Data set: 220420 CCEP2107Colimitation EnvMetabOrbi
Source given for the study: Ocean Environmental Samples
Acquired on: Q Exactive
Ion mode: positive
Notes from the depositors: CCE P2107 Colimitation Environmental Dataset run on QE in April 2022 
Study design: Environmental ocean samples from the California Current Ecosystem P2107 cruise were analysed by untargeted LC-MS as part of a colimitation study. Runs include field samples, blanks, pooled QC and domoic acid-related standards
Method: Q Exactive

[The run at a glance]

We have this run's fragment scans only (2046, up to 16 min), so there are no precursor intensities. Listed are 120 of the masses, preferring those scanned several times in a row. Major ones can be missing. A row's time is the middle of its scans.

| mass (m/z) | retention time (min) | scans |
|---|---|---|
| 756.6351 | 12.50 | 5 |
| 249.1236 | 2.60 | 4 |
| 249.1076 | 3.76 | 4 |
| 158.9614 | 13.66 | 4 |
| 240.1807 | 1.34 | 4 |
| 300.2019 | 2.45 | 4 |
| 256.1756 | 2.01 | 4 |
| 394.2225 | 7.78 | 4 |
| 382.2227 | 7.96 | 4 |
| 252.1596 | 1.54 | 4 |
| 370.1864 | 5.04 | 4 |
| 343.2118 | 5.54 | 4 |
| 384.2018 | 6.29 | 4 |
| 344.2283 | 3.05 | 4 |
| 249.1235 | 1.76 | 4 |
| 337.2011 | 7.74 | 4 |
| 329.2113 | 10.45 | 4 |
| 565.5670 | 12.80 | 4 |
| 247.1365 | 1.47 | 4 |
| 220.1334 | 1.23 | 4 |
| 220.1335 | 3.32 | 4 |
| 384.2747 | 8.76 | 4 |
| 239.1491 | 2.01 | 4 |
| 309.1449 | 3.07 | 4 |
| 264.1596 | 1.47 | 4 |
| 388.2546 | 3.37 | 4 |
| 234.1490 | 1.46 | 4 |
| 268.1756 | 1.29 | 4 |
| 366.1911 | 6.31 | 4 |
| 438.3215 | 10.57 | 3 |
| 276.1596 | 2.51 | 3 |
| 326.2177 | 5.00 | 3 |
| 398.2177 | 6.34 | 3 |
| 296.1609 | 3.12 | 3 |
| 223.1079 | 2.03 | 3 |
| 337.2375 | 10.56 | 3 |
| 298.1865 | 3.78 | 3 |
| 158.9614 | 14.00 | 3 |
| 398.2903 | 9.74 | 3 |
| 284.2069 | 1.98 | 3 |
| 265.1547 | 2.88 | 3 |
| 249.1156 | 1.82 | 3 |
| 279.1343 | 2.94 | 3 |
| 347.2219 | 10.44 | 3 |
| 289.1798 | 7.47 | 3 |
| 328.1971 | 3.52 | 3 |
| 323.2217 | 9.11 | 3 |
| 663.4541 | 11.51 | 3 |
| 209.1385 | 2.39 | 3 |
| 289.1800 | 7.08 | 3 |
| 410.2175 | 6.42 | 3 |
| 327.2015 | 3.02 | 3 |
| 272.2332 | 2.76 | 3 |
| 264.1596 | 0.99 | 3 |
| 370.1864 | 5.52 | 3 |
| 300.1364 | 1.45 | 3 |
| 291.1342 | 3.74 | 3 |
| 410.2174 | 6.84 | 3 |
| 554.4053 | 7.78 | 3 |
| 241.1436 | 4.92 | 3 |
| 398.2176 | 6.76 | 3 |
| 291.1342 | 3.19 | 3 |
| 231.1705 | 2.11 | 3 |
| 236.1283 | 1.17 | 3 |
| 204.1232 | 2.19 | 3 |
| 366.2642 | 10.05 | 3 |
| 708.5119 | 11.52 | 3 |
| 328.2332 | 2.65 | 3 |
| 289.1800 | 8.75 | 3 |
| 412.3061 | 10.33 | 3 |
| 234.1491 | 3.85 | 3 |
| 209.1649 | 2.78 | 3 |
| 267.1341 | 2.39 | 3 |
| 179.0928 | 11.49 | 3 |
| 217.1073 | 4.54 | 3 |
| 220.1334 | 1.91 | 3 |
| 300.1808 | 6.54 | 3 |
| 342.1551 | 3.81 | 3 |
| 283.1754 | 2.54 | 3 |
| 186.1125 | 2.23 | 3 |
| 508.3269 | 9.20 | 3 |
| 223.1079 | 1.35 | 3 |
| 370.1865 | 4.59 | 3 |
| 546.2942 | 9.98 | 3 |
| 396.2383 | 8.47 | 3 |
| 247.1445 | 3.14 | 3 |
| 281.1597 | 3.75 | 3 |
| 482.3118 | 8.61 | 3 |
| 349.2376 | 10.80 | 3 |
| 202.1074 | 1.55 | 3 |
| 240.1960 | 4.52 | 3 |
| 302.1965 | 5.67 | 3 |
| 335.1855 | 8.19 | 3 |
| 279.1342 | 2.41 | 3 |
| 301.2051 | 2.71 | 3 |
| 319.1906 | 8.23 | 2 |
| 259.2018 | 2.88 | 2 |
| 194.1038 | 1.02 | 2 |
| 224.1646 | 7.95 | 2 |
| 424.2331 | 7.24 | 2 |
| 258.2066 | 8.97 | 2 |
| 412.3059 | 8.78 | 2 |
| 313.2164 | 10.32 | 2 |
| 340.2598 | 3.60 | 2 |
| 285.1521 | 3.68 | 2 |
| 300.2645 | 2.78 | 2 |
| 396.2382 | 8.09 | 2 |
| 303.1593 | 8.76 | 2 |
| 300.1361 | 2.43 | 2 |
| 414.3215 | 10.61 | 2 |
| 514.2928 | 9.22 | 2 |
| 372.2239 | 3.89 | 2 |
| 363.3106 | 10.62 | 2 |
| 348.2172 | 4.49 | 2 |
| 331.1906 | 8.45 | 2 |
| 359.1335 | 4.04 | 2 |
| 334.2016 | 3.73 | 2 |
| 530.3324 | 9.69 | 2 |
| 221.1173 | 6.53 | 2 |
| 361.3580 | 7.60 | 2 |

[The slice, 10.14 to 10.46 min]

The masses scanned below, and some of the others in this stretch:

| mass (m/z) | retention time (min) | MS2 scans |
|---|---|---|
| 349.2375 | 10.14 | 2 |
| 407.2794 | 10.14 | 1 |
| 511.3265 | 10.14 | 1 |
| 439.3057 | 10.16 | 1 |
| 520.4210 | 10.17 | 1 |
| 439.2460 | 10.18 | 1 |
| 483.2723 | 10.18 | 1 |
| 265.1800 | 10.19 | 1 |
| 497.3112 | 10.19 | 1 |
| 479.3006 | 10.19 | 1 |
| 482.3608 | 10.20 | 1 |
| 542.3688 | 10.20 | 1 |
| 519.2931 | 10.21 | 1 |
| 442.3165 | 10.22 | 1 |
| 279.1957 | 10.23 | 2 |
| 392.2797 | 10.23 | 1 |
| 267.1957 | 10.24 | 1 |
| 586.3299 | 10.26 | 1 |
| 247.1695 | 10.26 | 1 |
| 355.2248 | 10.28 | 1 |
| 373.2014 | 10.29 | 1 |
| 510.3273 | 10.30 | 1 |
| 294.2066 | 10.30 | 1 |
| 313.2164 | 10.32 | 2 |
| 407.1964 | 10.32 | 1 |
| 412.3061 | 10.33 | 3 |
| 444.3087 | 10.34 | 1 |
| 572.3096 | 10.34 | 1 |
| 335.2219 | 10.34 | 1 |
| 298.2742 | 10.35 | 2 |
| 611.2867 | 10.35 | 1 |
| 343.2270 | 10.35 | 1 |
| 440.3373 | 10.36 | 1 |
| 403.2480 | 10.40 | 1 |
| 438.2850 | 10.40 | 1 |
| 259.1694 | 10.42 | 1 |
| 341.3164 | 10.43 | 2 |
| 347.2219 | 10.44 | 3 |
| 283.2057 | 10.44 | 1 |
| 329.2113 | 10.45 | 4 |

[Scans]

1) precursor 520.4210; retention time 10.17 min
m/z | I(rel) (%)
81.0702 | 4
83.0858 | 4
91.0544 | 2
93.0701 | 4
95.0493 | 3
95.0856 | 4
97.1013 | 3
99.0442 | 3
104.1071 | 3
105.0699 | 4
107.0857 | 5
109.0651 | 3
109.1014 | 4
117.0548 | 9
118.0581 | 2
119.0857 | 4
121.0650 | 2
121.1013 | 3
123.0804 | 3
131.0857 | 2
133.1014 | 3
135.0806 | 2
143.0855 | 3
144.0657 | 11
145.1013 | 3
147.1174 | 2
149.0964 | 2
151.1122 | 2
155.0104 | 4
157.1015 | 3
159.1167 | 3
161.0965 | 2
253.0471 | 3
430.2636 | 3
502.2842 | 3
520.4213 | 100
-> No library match. Ranked ion formulas (unconfirmed): C28H58NO7+, score 0.69. Assuming C28H58NO7+: peaks explained: 161.0965 C11H13O+, 159.1167 C12H15+, 157.1015 C12H13+, 151.1122 C10H15O+, 149.0964 C10H13O+, 147.1174 C11H15+, 143.0855 C11H11+, 135.0806 C9H11O+, 131.0857 C10H11+, 123.0804 C8H11O+, 121.0650 C8H9O+, 119.0857 C9H11+, 117.0548 C5H9O3+, 109.1014 C8H13+, 109.0651 C7H9O+, 107.0857 C8H11+, 105.0699 C8H9+, 99.0442 C5H7O2+, 97.1013 C7H13+, 95.0856 C7H11+, 95.0493 C6H7O+, 93.0701 C7H9+, 91.0544 C7H7+, 83.0858 C6H11+, 81.0702 C6H9+.

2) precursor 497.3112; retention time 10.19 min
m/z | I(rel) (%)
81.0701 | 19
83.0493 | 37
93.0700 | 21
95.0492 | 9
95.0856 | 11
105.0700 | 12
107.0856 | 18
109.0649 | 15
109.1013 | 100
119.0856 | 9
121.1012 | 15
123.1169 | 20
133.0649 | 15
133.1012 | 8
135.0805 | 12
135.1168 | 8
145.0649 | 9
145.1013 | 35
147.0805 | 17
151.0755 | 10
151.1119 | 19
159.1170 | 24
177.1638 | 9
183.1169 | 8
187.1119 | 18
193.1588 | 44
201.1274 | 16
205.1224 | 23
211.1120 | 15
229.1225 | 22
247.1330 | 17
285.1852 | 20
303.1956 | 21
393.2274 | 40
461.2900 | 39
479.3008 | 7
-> The ion is C27H45O8+. Estimated probability 0.98.
Assigned peaks:
- m/z 81.0701 C6H9+
- m/z 83.0493 C5H7O+
- m/z 93.0700 C7H9+
- m/z 95.0492 C6H7O+
- m/z 95.0856 C7H11+
- m/z 105.0700 C8H9+
- m/z 107.0856 C8H11+
- m/z 109.0649 C7H9O+
- m/z 109.1013 C8H13+
- m/z 119.0856 C9H11+
- m/z 123.1169 C9H15+
- m/z 133.0649 C9H9O+
- m/z 135.0805 C9H11O+
- m/z 135.1168 C10H15+
- m/z 145.0649 C10H9O+
- m/z 147.0805 C10H11O+
- m/z 151.0755 C9H11O2+
- m/z 151.1119 C10H15O+
- m/z 159.1170 C12H15+
- m/z 177.1638 C13H21+
- m/z 183.1169 C14H15+
- m/z 187.1119 C13H15O+
- m/z 193.1588 C13H21O+
- m/z 201.1274 C14H17O+
- m/z 205.1224 C13H17O2+
- m/z 211.1120 C15H15O+
- m/z 229.1225 C15H17O2+
- m/z 247.1330 C15H19O3+
- m/z 303.1956 C19H27O3+ (loss of C8H18O5)
- m/z 393.2274 C22H33O6+ (loss of C5H12O2)
- m/z 461.2900 C27H41O6+ (loss of 2 H2O)
- m/z 479.3008 C27H43O7+ (loss of H2O)

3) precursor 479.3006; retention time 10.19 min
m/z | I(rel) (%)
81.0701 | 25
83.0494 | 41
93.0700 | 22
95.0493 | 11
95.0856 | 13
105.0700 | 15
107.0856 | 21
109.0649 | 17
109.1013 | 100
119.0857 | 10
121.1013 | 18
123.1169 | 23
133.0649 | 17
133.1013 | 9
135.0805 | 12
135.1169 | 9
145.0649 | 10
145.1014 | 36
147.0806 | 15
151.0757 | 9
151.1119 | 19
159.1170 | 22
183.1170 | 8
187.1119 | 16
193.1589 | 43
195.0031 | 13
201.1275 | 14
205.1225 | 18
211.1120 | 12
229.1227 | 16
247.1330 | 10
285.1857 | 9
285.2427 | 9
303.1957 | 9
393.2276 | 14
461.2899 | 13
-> The ion is C27H43O7+. Estimated probability 1.00.
Assigned peaks:
- m/z 81.0701 C6H9+
- m/z 83.0494 C5H7O+
- m/z 93.0700 C7H9+
- m/z 95.0493 C6H7O+
- m/z 95.0856 C7H11+
- m/z 105.0700 C8H9+
- m/z 107.0856 C8H11+
- m/z 109.0649 C7H9O+
- m/z 109.1013 C8H13+
- m/z 119.0857 C9H11+
- m/z 123.1169 C9H15+
- m/z 133.0649 C9H9O+
- m/z 135.0805 C9H11O+
- m/z 135.1169 C10H15+
- m/z 145.0649 C10H9O+
- m/z 147.0806 C10H11O+
- m/z 151.0757 C9H11O2+
- m/z 151.1119 C10H15O+
- m/z 159.1170 C12H15+
- m/z 183.1170 C14H15+
- m/z 187.1119 C13H15O+
- m/z 193.1589 C13H21O+
- m/z 201.1275 C14H17O+
- m/z 205.1225 C13H17O2+
- m/z 211.1120 C15H15O+
- m/z 229.1227 C15H17O2+
- m/z 247.1330 C15H19O3+
- m/z 285.1857 C19H25O2+ (loss of C8H18O5)
- m/z 285.2427 C17H33O3+ (loss of C10H10O4)
- m/z 303.1957 C19H27O3+ (loss of C8H16O4)
- m/z 393.2276 C22H33O6+ (loss of C5H10O)
- m/z 461.2899 C27H41O6+ (loss of H2O)

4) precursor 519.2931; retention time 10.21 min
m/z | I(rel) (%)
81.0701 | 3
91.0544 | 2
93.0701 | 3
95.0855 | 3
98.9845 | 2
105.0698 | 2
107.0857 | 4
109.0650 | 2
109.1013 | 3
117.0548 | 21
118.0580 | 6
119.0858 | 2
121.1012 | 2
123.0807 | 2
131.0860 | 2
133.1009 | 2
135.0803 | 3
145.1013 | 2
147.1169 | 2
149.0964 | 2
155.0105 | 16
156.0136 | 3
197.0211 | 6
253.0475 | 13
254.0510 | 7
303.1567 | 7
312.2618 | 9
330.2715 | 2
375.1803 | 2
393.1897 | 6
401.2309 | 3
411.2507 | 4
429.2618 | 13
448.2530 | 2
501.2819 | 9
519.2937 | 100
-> Ion C27H44NaO8+, likely [M+Na]+ of C27H44O8; structure open. Estimated probability 0.84.
Assigned peaks:
- m/z 81.0701 C6H9+
- m/z 91.0544 C7H7+
- m/z 93.0701 C7H9+
- m/z 95.0855 C7H11+
- m/z 105.0698 C8H9+
- m/z 107.0857 C8H11+
- m/z 109.0650 C7H9O+
- m/z 109.1013 C8H13+
- m/z 117.0548 C5H9O3+
- m/z 119.0858 C9H11+
- m/z 123.0807 C8H11O+
- m/z 131.0860 C10H11+
- m/z 135.0803 C9H11O+
- m/z 147.1169 C11H15+
- m/z 149.0964 C10H13O+
- m/z 303.1567 C16H24NaO4+
- m/z 393.1897 C19H30NaO7+ (loss of C8H14O)
- m/z 401.2309 C22H34NaO5+ (loss of C5H10O3)
- m/z 411.2507 C24H36NaO4+ (loss of C3H8O4)
- m/z 429.2618 C24H38NaO5+ (loss of C3H6O3)
- m/z 501.2819 C27H42NaO7+ (loss of H2O)
- m/z 519.2937 precursor

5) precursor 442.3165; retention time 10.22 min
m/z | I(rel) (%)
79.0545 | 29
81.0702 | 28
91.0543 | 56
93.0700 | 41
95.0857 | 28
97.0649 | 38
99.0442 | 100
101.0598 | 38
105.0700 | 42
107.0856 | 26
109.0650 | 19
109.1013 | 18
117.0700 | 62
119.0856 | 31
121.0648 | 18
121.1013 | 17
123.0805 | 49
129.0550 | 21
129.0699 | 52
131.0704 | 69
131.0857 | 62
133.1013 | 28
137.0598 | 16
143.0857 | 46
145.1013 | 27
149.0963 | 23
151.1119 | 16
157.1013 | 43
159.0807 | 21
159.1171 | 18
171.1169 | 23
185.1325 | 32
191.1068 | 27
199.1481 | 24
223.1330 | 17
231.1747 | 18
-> Ion C24H44NO6+, likely [M+NH4]+ of C24H40O6; structure open. Estimated probability 0.90.
Assigned peaks:
- m/z 79.0545 C6H7+
- m/z 81.0702 C6H9+
- m/z 91.0543 C7H7+
- m/z 93.0700 C7H9+
- m/z 95.0857 C7H11+
- m/z 97.0649 C6H9O+
- m/z 99.0442 C5H7O2+
- m/z 101.0598 C5H9O2+
- m/z 105.0700 C8H9+
- m/z 107.0856 C8H11+
- m/z 109.0650 C7H9O+
- m/z 109.1013 C8H13+
- m/z 117.0700 C9H9+
- m/z 119.0856 C9H11+
- m/z 121.0648 C8H9O+
- m/z 123.0805 C8H11O+
- m/z 129.0550 C6H9O3+
- m/z 129.0699 C10H9+
- m/z 131.0704 C6H11O3+
- m/z 131.0857 C10H11+
- m/z 137.0598 C8H9O2+
- m/z 143.0857 C11H11+
- m/z 149.0963 C10H13O+
- m/z 151.1119 C10H15O+
- m/z 157.1013 C12H13+
- m/z 159.0807 C11H11O+
- m/z 159.1171 C12H15+
- m/z 171.1169 C13H15+
- m/z 185.1325 C14H17+
- m/z 191.1068 C12H15O2+
- m/z 199.1481 C15H19+
- m/z 223.1330 C13H19O3+
- m/z 231.1747 C16H23O+

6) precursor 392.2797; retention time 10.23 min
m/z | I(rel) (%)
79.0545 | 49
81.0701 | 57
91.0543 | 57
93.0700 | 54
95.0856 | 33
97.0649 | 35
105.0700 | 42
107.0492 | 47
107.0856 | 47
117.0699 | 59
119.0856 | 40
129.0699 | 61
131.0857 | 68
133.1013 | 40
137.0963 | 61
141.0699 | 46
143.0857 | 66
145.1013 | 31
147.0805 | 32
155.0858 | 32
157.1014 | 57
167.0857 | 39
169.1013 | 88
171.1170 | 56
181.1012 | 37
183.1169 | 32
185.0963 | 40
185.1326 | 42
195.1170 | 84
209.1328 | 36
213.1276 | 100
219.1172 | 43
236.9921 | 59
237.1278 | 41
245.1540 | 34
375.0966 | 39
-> The ion is C23H38NO4+. Estimated probability 0.97.
Assigned peaks:
- m/z 79.0545 C6H7+
- m/z 81.0701 C6H9+
- m/z 91.0543 C7H7+
- m/z 93.0700 C7H9+
- m/z 95.0856 C7H11+
- m/z 97.0649 C6H9O+
- m/z 105.0700 C8H9+
- m/z 107.0492 C7H7O+
- m/z 107.0856 C8H11+
- m/z 117.0699 C9H9+
- m/z 119.0856 C9H11+
- m/z 129.0699 C10H9+
- m/z 131.0857 C10H11+
- m/z 137.0963 C9H13O+
- m/z 141.0699 C11H9+
- m/z 143.0857 C11H11+
- m/z 147.0805 C10H11O+
- m/z 155.0858 C12H11+
- m/z 157.1014 C12H13+
- m/z 167.0857 C13H11+
- m/z 169.1013 C13H13+
- m/z 171.1170 C13H15+
- m/z 181.1012 C14H13+
- m/z 183.1169 C14H15+
- m/z 185.0963 C13H13O+
- m/z 185.1326 C14H17+
- m/z 195.1170 C15H15+
- m/z 209.1328 C16H17+
- m/z 213.1276 C15H17O+
- m/z 245.1540 C16H21O2+ (loss of C7H17NO2)

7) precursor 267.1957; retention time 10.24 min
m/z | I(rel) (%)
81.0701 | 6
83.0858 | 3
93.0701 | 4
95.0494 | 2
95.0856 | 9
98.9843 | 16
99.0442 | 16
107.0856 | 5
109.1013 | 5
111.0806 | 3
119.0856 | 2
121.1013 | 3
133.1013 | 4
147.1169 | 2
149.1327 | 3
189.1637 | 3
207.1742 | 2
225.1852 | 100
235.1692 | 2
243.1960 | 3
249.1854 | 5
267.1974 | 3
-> The ion is C16H27O3+. Estimated probability 0.98.
Assigned peaks:
- m/z 81.0701 C6H9+ (loss of C10H18O3)
- m/z 93.0701 C7H9+ (loss of C9H18O3)
- m/z 95.0856 C7H11+ (loss of C9H16O3)
- m/z 99.0442 C5H7O2+ (loss of C11H20O)
- m/z 107.0856 C8H11+ (loss of C8H16O3)
- m/z 109.1013 C8H13+ (loss of C8H14O3)
- m/z 225.1852 C14H25O2+ (loss of C2H2O)
- m/z 249.1854 C16H25O2+ (loss of H2O)
- m/z 267.1974 precursor

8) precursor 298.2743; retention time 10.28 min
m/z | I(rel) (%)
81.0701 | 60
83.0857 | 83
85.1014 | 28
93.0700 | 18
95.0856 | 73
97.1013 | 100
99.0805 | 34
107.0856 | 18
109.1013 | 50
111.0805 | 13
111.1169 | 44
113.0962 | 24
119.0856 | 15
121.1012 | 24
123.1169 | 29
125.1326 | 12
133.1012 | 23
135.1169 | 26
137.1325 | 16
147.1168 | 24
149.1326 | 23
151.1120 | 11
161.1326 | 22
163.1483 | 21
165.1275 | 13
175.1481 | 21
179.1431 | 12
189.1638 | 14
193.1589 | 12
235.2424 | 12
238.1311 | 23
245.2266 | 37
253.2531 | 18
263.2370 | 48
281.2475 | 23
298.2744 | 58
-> The ion is C18H36NO2+. Estimated probability 1.00. Class: Fatty Acyls.
Assigned peaks:
- m/z 81.0701 C6H9+
- m/z 83.0857 C6H11+
- m/z 85.1014 C6H13+
- m/z 93.0700 C7H9+
- m/z 95.0856 C7H11+
- m/z 97.1013 C7H13+
- m/z 99.0805 C6H11O+ (loss of C12H25NO)
- m/z 107.0856 C8H11+
- m/z 109.1013 C8H13+ (loss of C10H23NO2)
- m/z 111.0805 C7H11O+ (loss of C11H25NO)
- m/z 111.1169 C8H15+ (loss of C10H21NO2)
- m/z 113.0962 C7H13O+ (loss of C11H23NO)
- m/z 119.0856 C9H11+
- m/z 123.1169 C9H15+ (loss of C9H21NO2)
- m/z 125.1326 C9H17+ (loss of C9H19NO2)
- m/z 135.1169 C10H15+
- m/z 137.1325 C10H17+ (loss of C8H19NO2)
- m/z 147.1168 C11H15+
- m/z 149.1326 C11H17+
- m/z 151.1120 C10H15O+
- m/z 161.1326 C12H17+
- m/z 163.1483 C12H19+
- m/z 235.2424 C17H31+ (loss of CH5NO2)
- m/z 245.2266 C18H29+ (loss of 2 H2O + NH3)
- m/z 253.2531 C17H33O+ (loss of CH3NO)
- m/z 263.2370 C18H31O+ (loss of H2O + NH3)
- m/z 281.2475 C18H33O2+ (loss of NH3)
- m/z 298.2744 precursor

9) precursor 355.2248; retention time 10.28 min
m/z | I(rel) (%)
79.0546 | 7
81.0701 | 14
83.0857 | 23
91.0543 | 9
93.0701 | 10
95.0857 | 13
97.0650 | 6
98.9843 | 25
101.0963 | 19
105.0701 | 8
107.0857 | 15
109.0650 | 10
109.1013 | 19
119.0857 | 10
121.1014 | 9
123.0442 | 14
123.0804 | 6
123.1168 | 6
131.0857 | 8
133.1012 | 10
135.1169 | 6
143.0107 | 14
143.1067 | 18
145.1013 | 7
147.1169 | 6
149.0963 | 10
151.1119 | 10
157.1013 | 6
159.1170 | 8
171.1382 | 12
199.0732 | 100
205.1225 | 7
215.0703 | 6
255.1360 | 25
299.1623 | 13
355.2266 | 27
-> Ion C16H36O6P+, likely [M+H]+ of C16H35O6P; structure open. Estimated probability 0.92. Class: Organic phosphoric acids and derivatives.
Chance of each structure for C16H35O6P [M+H]+:
- CCCCOCCOP(=O)(OCCCC)OCCOCCCC (in silico) (0.22)
- not listed (0.78)
Assigned peaks:
- m/z 79.0546 C6H7+
- m/z 81.0701 C6H9+
- m/z 83.0857 C6H11+
- m/z 91.0543 C7H7+
- m/z 93.0701 C7H9+
- m/z 95.0857 C7H11+
- m/z 97.0650 C6H9O+
- m/z 98.9843 H4O4P+
- m/z 101.0963 C6H13O+
- m/z 105.0701 C8H9+
- m/z 107.0857 C8H11+
- m/z 109.0650 C7H9O+
- m/z 109.1013 C8H13+
- m/z 119.0857 C9H11+
- m/z 123.0442 C7H7O2+
- m/z 123.0804 C8H11O+
- m/z 123.1168 C9H15+
- m/z 131.0857 C10H11+
- m/z 135.1169 C10H15+
- m/z 143.0107 C2H8O5P+
- m/z 143.1067 C8H15O2+
- m/z 147.1169 C11H15+
- m/z 149.0963 C10H13O+
- m/z 151.1119 C10H15O+
- m/z 157.1013 C12H13+
- m/z 159.1170 C12H15+
- m/z 171.1382 C10H19O2+
- m/z 199.0732 C6H16O5P+ (loss of C10H20O)
- m/z 205.1225 C13H17O2+
- m/z 255.1360 C10H24O5P+ (loss of C6H12O)
- m/z 299.1623 C12H28O6P+ (loss of C4H8)
- m/z 355.2266 precursor

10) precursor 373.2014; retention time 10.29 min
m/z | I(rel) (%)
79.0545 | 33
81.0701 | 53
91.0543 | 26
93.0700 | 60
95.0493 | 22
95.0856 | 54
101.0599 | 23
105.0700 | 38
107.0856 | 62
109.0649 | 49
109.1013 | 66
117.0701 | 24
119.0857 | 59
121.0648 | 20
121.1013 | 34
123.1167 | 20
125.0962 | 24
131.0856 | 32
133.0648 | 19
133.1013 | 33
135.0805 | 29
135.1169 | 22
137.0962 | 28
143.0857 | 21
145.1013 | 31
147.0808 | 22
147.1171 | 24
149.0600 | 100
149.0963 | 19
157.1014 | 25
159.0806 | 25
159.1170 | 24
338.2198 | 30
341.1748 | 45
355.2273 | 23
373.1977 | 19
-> The ion is C22H29O5+. Estimated probability 0.98.
Assigned peaks:
- m/z 79.0545 C6H7+
- m/z 81.0701 C6H9+
- m/z 91.0543 C7H7+
- m/z 93.0700 C7H9+
- m/z 95.0493 C6H7O+
- m/z 95.0856 C7H11+
- m/z 101.0599 C5H9O2+
- m/z 105.0700 C8H9+
- m/z 107.0856 C8H11+
- m/z 109.0649 C7H9O+
- m/z 109.1013 C8H13+
- m/z 117.0701 C9H9+
- m/z 119.0857 C9H11+
- m/z 121.0648 C8H9O+
- m/z 123.1167 C9H15+
- m/z 125.0962 C8H13O+
- m/z 131.0856 C10H11+
- m/z 133.0648 C9H9O+
- m/z 135.0805 C9H11O+
- m/z 135.1169 C10H15+
- m/z 137.0962 C9H13O+
- m/z 143.0857 C11H11+
- m/z 147.0808 C10H11O+
- m/z 147.1171 C11H15+
- m/z 149.0600 C9H9O2+
- m/z 149.0963 C10H13O+
- m/z 157.1014 C12H13+
- m/z 159.0806 C11H11O+
- m/z 159.1170 C12H15+
- m/z 341.1748 C21H25O4+ (loss of CH4O)
- m/z 373.1977 precursor

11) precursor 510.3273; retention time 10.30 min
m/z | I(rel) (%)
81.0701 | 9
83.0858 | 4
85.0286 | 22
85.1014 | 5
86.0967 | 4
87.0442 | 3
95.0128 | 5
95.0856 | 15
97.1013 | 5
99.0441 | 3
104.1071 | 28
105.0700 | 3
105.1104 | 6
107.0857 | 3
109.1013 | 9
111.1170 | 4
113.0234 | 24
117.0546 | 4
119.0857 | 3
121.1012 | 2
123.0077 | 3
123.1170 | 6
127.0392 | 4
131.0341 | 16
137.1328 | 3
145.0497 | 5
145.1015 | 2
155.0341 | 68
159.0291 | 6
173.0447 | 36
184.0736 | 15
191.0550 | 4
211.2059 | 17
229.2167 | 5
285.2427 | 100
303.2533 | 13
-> The ion is C24H48NO10+. Estimated probability 0.99.
Assigned peaks:
- m/z 81.0701 C6H9+
- m/z 85.0286 C4H5O2+
- m/z 85.1014 C6H13+
- m/z 95.0128 C5H3O2+
- m/z 95.0856 C7H11+
- m/z 97.1013 C7H13+
- m/z 109.1013 C8H13+
- m/z 111.1170 C8H15+
- m/z 113.0234 C5H5O3+
- m/z 123.1170 C9H15+
- m/z 127.0392 C6H7O3+
- m/z 131.0341 C5H7O4+
- m/z 145.0497 C6H9O4+
- m/z 155.0341 C7H7O4+
- m/z 159.0291 C6H7O5+
- m/z 173.0447 C7H9O5+
- m/z 191.0550 C7H11O6+
- m/z 211.2059 C14H27O+
- m/z 229.2167 C14H29O2+
- m/z 285.2427 C17H33O3+
- m/z 303.2533 C17H35O4+

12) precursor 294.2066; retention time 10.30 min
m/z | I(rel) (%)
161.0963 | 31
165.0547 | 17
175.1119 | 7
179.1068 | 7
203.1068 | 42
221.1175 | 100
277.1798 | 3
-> The ion is C17H28NO3+. Estimated probability 1.00.
Assigned peaks:
- m/z 161.0963 C11H13O+ (loss of C6H15NO2)
- m/z 165.0547 C9H9O3+ (loss of C8H19N)
- m/z 175.1119 C12H15O+ (loss of C5H13NO2)
- m/z 179.1068 C11H15O2+ (loss of C6H13NO)
- m/z 221.1175 C13H17O3+ (loss of C4H11N)

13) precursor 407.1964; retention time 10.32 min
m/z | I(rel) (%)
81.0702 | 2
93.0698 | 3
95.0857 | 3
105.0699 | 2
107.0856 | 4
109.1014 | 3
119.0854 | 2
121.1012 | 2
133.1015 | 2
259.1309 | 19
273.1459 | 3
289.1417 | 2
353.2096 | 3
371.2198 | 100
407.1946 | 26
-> Ion C21H33ClNaO4+, likely [M+Na]+ of C21H33ClO4; structure open. Estimated probability 0.98.
Chance of each structure for C21H33ClO4 [M+Na]+:
- O=C(O)CCCC=CCC1C(Cl)CC(O)C1C=CC(O)C1CCCCC1 (0.23)
- COC(=O)CCCCCCC1C(Cl)CC(O)C1C#CC1(O)CCCCC1 (0.09)
- not listed (0.68)
Assigned peaks:
- m/z 259.1309 C14H20NaO3+ (loss of C7H13ClO)
- m/z 371.2198 C21H32NaO4+ (loss of HCl)
- m/z 407.1946 precursor

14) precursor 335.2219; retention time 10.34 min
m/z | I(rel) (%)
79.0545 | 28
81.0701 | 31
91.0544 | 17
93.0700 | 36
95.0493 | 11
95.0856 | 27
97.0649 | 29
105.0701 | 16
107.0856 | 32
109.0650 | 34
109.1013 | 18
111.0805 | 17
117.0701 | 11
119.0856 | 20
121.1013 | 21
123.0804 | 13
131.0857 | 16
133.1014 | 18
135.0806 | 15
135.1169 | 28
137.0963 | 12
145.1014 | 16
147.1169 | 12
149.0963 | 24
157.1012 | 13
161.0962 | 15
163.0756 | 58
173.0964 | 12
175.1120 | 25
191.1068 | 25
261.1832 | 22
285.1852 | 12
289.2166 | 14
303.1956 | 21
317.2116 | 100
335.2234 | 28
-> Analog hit: FA 18:2;O3 | [M+H-2H2O]+ | delta +42.0106 | +C2H2O. That gives C20H31O4+. The formula is firmer than the structure.
Assigned peaks:
- m/z 79.0545 C6H7+
- m/z 81.0701 C6H9+
- m/z 91.0544 C7H7+
- m/z 93.0700 C7H9+
- m/z 95.0493 C6H7O+
- m/z 95.0856 C7H11+
- m/z 97.0649 C6H9O+
- m/z 105.0701 C8H9+
- m/z 107.0856 C8H11+
- m/z 109.0650 C7H9O+
- m/z 109.1013 C8H13+
- m/z 111.0805 C7H11O+
- m/z 117.0701 C9H9+
- m/z 119.0856 C9H11+
- m/z 123.0804 C8H11O+
- m/z 131.0857 C10H11+
- m/z 135.0806 C9H11O+
- m/z 135.1169 C10H15+
- m/z 137.0963 C9H13O+ (loss of C11H18O3)
- m/z 147.1169 C11H15+ (loss of C9H16O4)
- m/z 149.0963 C10H13O+ (loss of C10H18O3)
- m/z 161.0962 C11H13O+ (loss of C9H18O3)
- m/z 163.0756 C10H11O2+ (loss of C10H20O2)
- m/z 173.0964 C12H13O+ (loss of C8H18O3)
- m/z 175.1120 C12H15O+ (loss of C8H16O3)
- m/z 191.1068 C12H15O2+ (loss of C8H16O2)
- m/z 289.2166 C19H29O2+ (loss of CH2O2)
- m/z 317.2116 C20H29O3+ (loss of H2O)
- m/z 335.2234 precursor

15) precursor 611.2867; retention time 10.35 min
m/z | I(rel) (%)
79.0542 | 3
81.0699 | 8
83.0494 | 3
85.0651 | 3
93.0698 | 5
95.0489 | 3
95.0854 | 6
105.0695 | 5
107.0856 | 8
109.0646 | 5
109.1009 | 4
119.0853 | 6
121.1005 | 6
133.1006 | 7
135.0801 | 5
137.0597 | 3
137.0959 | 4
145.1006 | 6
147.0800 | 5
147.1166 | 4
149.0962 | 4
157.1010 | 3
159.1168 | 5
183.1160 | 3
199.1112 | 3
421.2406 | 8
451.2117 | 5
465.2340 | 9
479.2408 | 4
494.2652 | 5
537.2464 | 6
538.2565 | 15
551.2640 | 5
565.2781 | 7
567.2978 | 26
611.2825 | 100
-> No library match. Formula: undetermined. Losses from the precursor: CO2 to 567.2978. Low-mass fragments fit 159.1168 C12H15+, 157.1010 C12H13+, 149.0962 C10H13O+, 147.1166 C11H15+, 137.0959 C9H13O+, 119.0853 C9H11+, 109.1009 C8H13+, 109.0646 C7H9O+, 107.0856 C8H11+, 95.0854 C7H11+, 95.0489 C6H7O+, 93.0698 C7H9+, 85.0651 C5H9O+, 83.0494 C5H7O+, 81.0699 C6H9+, 79.0542 C6H7+.

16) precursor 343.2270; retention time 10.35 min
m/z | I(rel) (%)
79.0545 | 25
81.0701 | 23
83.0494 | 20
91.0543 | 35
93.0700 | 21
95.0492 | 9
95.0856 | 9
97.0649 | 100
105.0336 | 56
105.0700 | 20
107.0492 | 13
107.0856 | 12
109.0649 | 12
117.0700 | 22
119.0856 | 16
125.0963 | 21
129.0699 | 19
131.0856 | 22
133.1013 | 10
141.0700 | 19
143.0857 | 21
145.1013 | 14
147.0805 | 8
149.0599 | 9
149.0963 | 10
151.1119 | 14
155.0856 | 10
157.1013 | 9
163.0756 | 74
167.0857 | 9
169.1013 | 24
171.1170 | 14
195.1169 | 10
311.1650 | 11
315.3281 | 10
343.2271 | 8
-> The ion is C22H31O3+. Estimated probability 0.99.
Assigned peaks:
- m/z 79.0545 C6H7+
- m/z 81.0701 C6H9+
- m/z 83.0494 C5H7O+
- m/z 91.0543 C7H7+
- m/z 93.0700 C7H9+
- m/z 95.0492 C6H7O+
- m/z 95.0856 C7H11+
- m/z 97.0649 C6H9O+
- m/z 105.0336 C7H5O+
- m/z 105.0700 C8H9+
- m/z 107.0492 C7H7O+
- m/z 107.0856 C8H11+
- m/z 109.0649 C7H9O+
- m/z 117.0700 C9H9+
- m/z 119.0856 C9H11+
- m/z 125.0963 C8H13O+
- m/z 129.0699 C10H9+
- m/z 131.0856 C10H11+
- m/z 141.0700 C11H9+
- m/z 143.0857 C11H11+
- m/z 147.0805 C10H11O+ (loss of C12H20O2)
- m/z 149.0599 C9H9O2+ (loss of C13H22O)
- m/z 149.0963 C10H13O+ (loss of C12H18O2)
- m/z 151.1119 C10H15O+ (loss of C12H16O2)
- m/z 155.0856 C12H11+ (loss of C10H20O3)
- m/z 157.1013 C12H13+ (loss of C10H18O3)
- m/z 163.0756 C10H11O2+ (loss of C12H20O)
- m/z 167.0857 C13H11+ (loss of C9H20O3)
- m/z 169.1013 C13H13+ (loss of C9H18O3)
- m/z 171.1170 C13H15+ (loss of C9H16O3)
- m/z 195.1169 C15H15+ (loss of C7H16O3)
- m/z 343.2271 precursor

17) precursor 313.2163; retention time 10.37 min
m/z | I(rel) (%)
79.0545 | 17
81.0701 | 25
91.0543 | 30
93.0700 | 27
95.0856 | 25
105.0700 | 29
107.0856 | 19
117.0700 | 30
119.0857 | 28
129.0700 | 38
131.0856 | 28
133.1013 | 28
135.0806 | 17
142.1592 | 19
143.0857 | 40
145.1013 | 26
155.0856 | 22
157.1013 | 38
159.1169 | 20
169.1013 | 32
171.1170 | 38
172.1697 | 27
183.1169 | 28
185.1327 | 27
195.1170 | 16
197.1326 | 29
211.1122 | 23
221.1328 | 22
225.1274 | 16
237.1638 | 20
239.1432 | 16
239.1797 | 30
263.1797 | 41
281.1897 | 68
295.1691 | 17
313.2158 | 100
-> The ion is C21H29O2+. Estimated probability 1.00.
Assigned peaks:
- m/z 79.0545 C6H7+
- m/z 81.0701 C6H9+
- m/z 91.0543 C7H7+
- m/z 93.0700 C7H9+
- m/z 95.0856 C7H11+
- m/z 105.0700 C8H9+
- m/z 107.0856 C8H11+
- m/z 117.0700 C9H9+ (loss of C12H20O2)
- m/z 119.0857 C9H11+ (loss of C12H18O2)
- m/z 129.0700 C10H9+ (loss of C11H20O2)
- m/z 131.0856 C10H11+ (loss of C11H18O2)
- m/z 135.0806 C9H11O+ (loss of C12H18O)
- m/z 143.0857 C11H11+ (loss of C10H18O2)
- m/z 155.0856 C12H11+ (loss of C9H18O2)
- m/z 157.1013 C12H13+ (loss of C9H16O2)
- m/z 159.1169 C12H15+ (loss of C9H14O2)
- m/z 169.1013 C13H13+ (loss of C8H16O2)
- m/z 171.1170 C13H15+ (loss of C8H14O2)
- m/z 183.1169 C14H15+ (loss of C7H14O2)
- m/z 185.1327 C14H17+ (loss of C7H12O2)
- m/z 195.1170 C15H15+ (loss of C6H14O2)
- m/z 197.1326 C15H17+ (loss of C6H12O2)
- m/z 211.1122 C15H15O+ (loss of C6H14O)
- m/z 225.1274 C16H17O+ (loss of C5H12O)
- m/z 237.1638 C18H21+ (loss of C3H8O2)
- m/z 239.1432 C17H19O+ (loss of C4H10O)
- m/z 239.1797 C18H23+ (loss of C3H6O2)
- m/z 263.1797 C20H23+
- m/z 281.1897 C20H25O+ (loss of CH4O)
- m/z 313.2158 precursor

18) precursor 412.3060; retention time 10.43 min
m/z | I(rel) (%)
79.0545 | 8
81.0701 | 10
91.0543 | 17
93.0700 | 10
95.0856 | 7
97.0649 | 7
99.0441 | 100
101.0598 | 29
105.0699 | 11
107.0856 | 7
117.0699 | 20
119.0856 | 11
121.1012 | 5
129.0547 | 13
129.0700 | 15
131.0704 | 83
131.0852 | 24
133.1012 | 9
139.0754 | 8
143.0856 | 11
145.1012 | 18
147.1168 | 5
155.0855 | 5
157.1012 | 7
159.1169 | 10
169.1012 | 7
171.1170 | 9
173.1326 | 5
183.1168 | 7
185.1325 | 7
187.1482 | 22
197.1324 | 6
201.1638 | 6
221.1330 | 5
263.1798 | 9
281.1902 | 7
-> Ion C23H42NO5+, likely [M+NH4]+ of C23H38O5; structure open. Estimated probability 0.96.
Assigned peaks:
- m/z 79.0545 C6H7+
- m/z 81.0701 C6H9+
- m/z 91.0543 C7H7+
- m/z 93.0700 C7H9+
- m/z 95.0856 C7H11+
- m/z 97.0649 C6H9O+
- m/z 99.0441 C5H7O2+
- m/z 101.0598 C5H9O2+
- m/z 105.0699 C8H9+
- m/z 107.0856 C8H11+
- m/z 117.0699 C9H9+
- m/z 119.0856 C9H11+
- m/z 129.0547 C6H9O3+
- m/z 129.0700 C10H9+
- m/z 131.0704 C6H11O3+
- m/z 131.0852 C10H11+
- m/z 139.0754 C8H11O2+
- m/z 143.0856 C11H11+
- m/z 147.1168 C11H15+
- m/z 155.0855 C12H11+
- m/z 157.1012 C12H13+
- m/z 159.1169 C12H15+
- m/z 169.1012 C13H13+
- m/z 171.1170 C13H15+
- m/z 173.1326 C13H17+
- m/z 183.1168 C14H15+
- m/z 185.1325 C14H17+
- m/z 187.1482 C14H19+
- m/z 197.1324 C15H17+
- m/z 201.1638 C15H21+
- m/z 221.1330 C17H17+
- m/z 281.1902 C20H25O+

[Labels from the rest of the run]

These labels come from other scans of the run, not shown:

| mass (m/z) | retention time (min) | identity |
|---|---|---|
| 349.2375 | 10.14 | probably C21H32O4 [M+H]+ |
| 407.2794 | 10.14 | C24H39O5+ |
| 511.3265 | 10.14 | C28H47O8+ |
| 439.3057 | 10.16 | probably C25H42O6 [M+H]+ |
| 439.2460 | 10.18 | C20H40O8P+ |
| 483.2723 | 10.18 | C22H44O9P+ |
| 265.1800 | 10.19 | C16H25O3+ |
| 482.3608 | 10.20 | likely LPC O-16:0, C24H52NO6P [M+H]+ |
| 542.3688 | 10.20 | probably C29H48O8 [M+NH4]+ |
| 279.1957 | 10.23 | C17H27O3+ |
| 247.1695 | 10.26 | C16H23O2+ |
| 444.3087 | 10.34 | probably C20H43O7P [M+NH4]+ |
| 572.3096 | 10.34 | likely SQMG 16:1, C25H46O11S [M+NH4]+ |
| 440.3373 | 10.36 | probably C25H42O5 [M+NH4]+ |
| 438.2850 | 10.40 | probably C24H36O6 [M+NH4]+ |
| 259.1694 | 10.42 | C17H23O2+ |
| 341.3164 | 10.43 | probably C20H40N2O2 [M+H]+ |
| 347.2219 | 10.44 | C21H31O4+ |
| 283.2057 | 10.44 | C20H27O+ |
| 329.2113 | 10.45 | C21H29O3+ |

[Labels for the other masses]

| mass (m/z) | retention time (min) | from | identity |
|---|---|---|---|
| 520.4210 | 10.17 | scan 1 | no label |
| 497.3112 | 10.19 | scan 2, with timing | probably [M+H]+ of the molecule that gives 519.2931 (C27H44O8) |
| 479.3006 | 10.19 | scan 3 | C27H43O7+ |
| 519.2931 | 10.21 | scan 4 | probably C27H44O8 [M+Na]+ |
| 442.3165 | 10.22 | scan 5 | probably C24H40O6 [M+NH4]+ |
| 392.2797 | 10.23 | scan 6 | C23H38NO4+ |
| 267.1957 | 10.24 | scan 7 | C16H27O3+ |
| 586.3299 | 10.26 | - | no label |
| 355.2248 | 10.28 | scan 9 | probably C16H35O6P [M+H]+ |
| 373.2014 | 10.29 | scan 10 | C22H29O5+ |
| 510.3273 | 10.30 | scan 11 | C24H48NO10+ |
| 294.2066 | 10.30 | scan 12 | C17H28NO3+ |
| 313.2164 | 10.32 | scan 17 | C21H29O2+ |
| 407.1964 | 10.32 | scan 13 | probably C21H33ClO4 [M+Na]+ |
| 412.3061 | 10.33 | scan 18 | probably C23H38O5 [M+NH4]+ |
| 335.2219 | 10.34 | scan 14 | C20H31O4+ |
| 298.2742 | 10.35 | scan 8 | C18H36NO2+ |
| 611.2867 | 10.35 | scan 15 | no label |
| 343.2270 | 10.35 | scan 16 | C22H31O3+ |
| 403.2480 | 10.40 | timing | probably [M+H-H2O]+ of the molecule that gives 438.2850 (C24H36O6) |

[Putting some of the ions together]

- At 10.21 min, 2 masses probably come from one molecule, C27H44O8: 519.2931 [M+Na]+ and 497.3112 [M+H]+.
- At 10.40 min, 2 masses probably come from one molecule, C24H36O6: 438.2850 [M+NH4]+ and 403.2480 [M+H-H2O]+.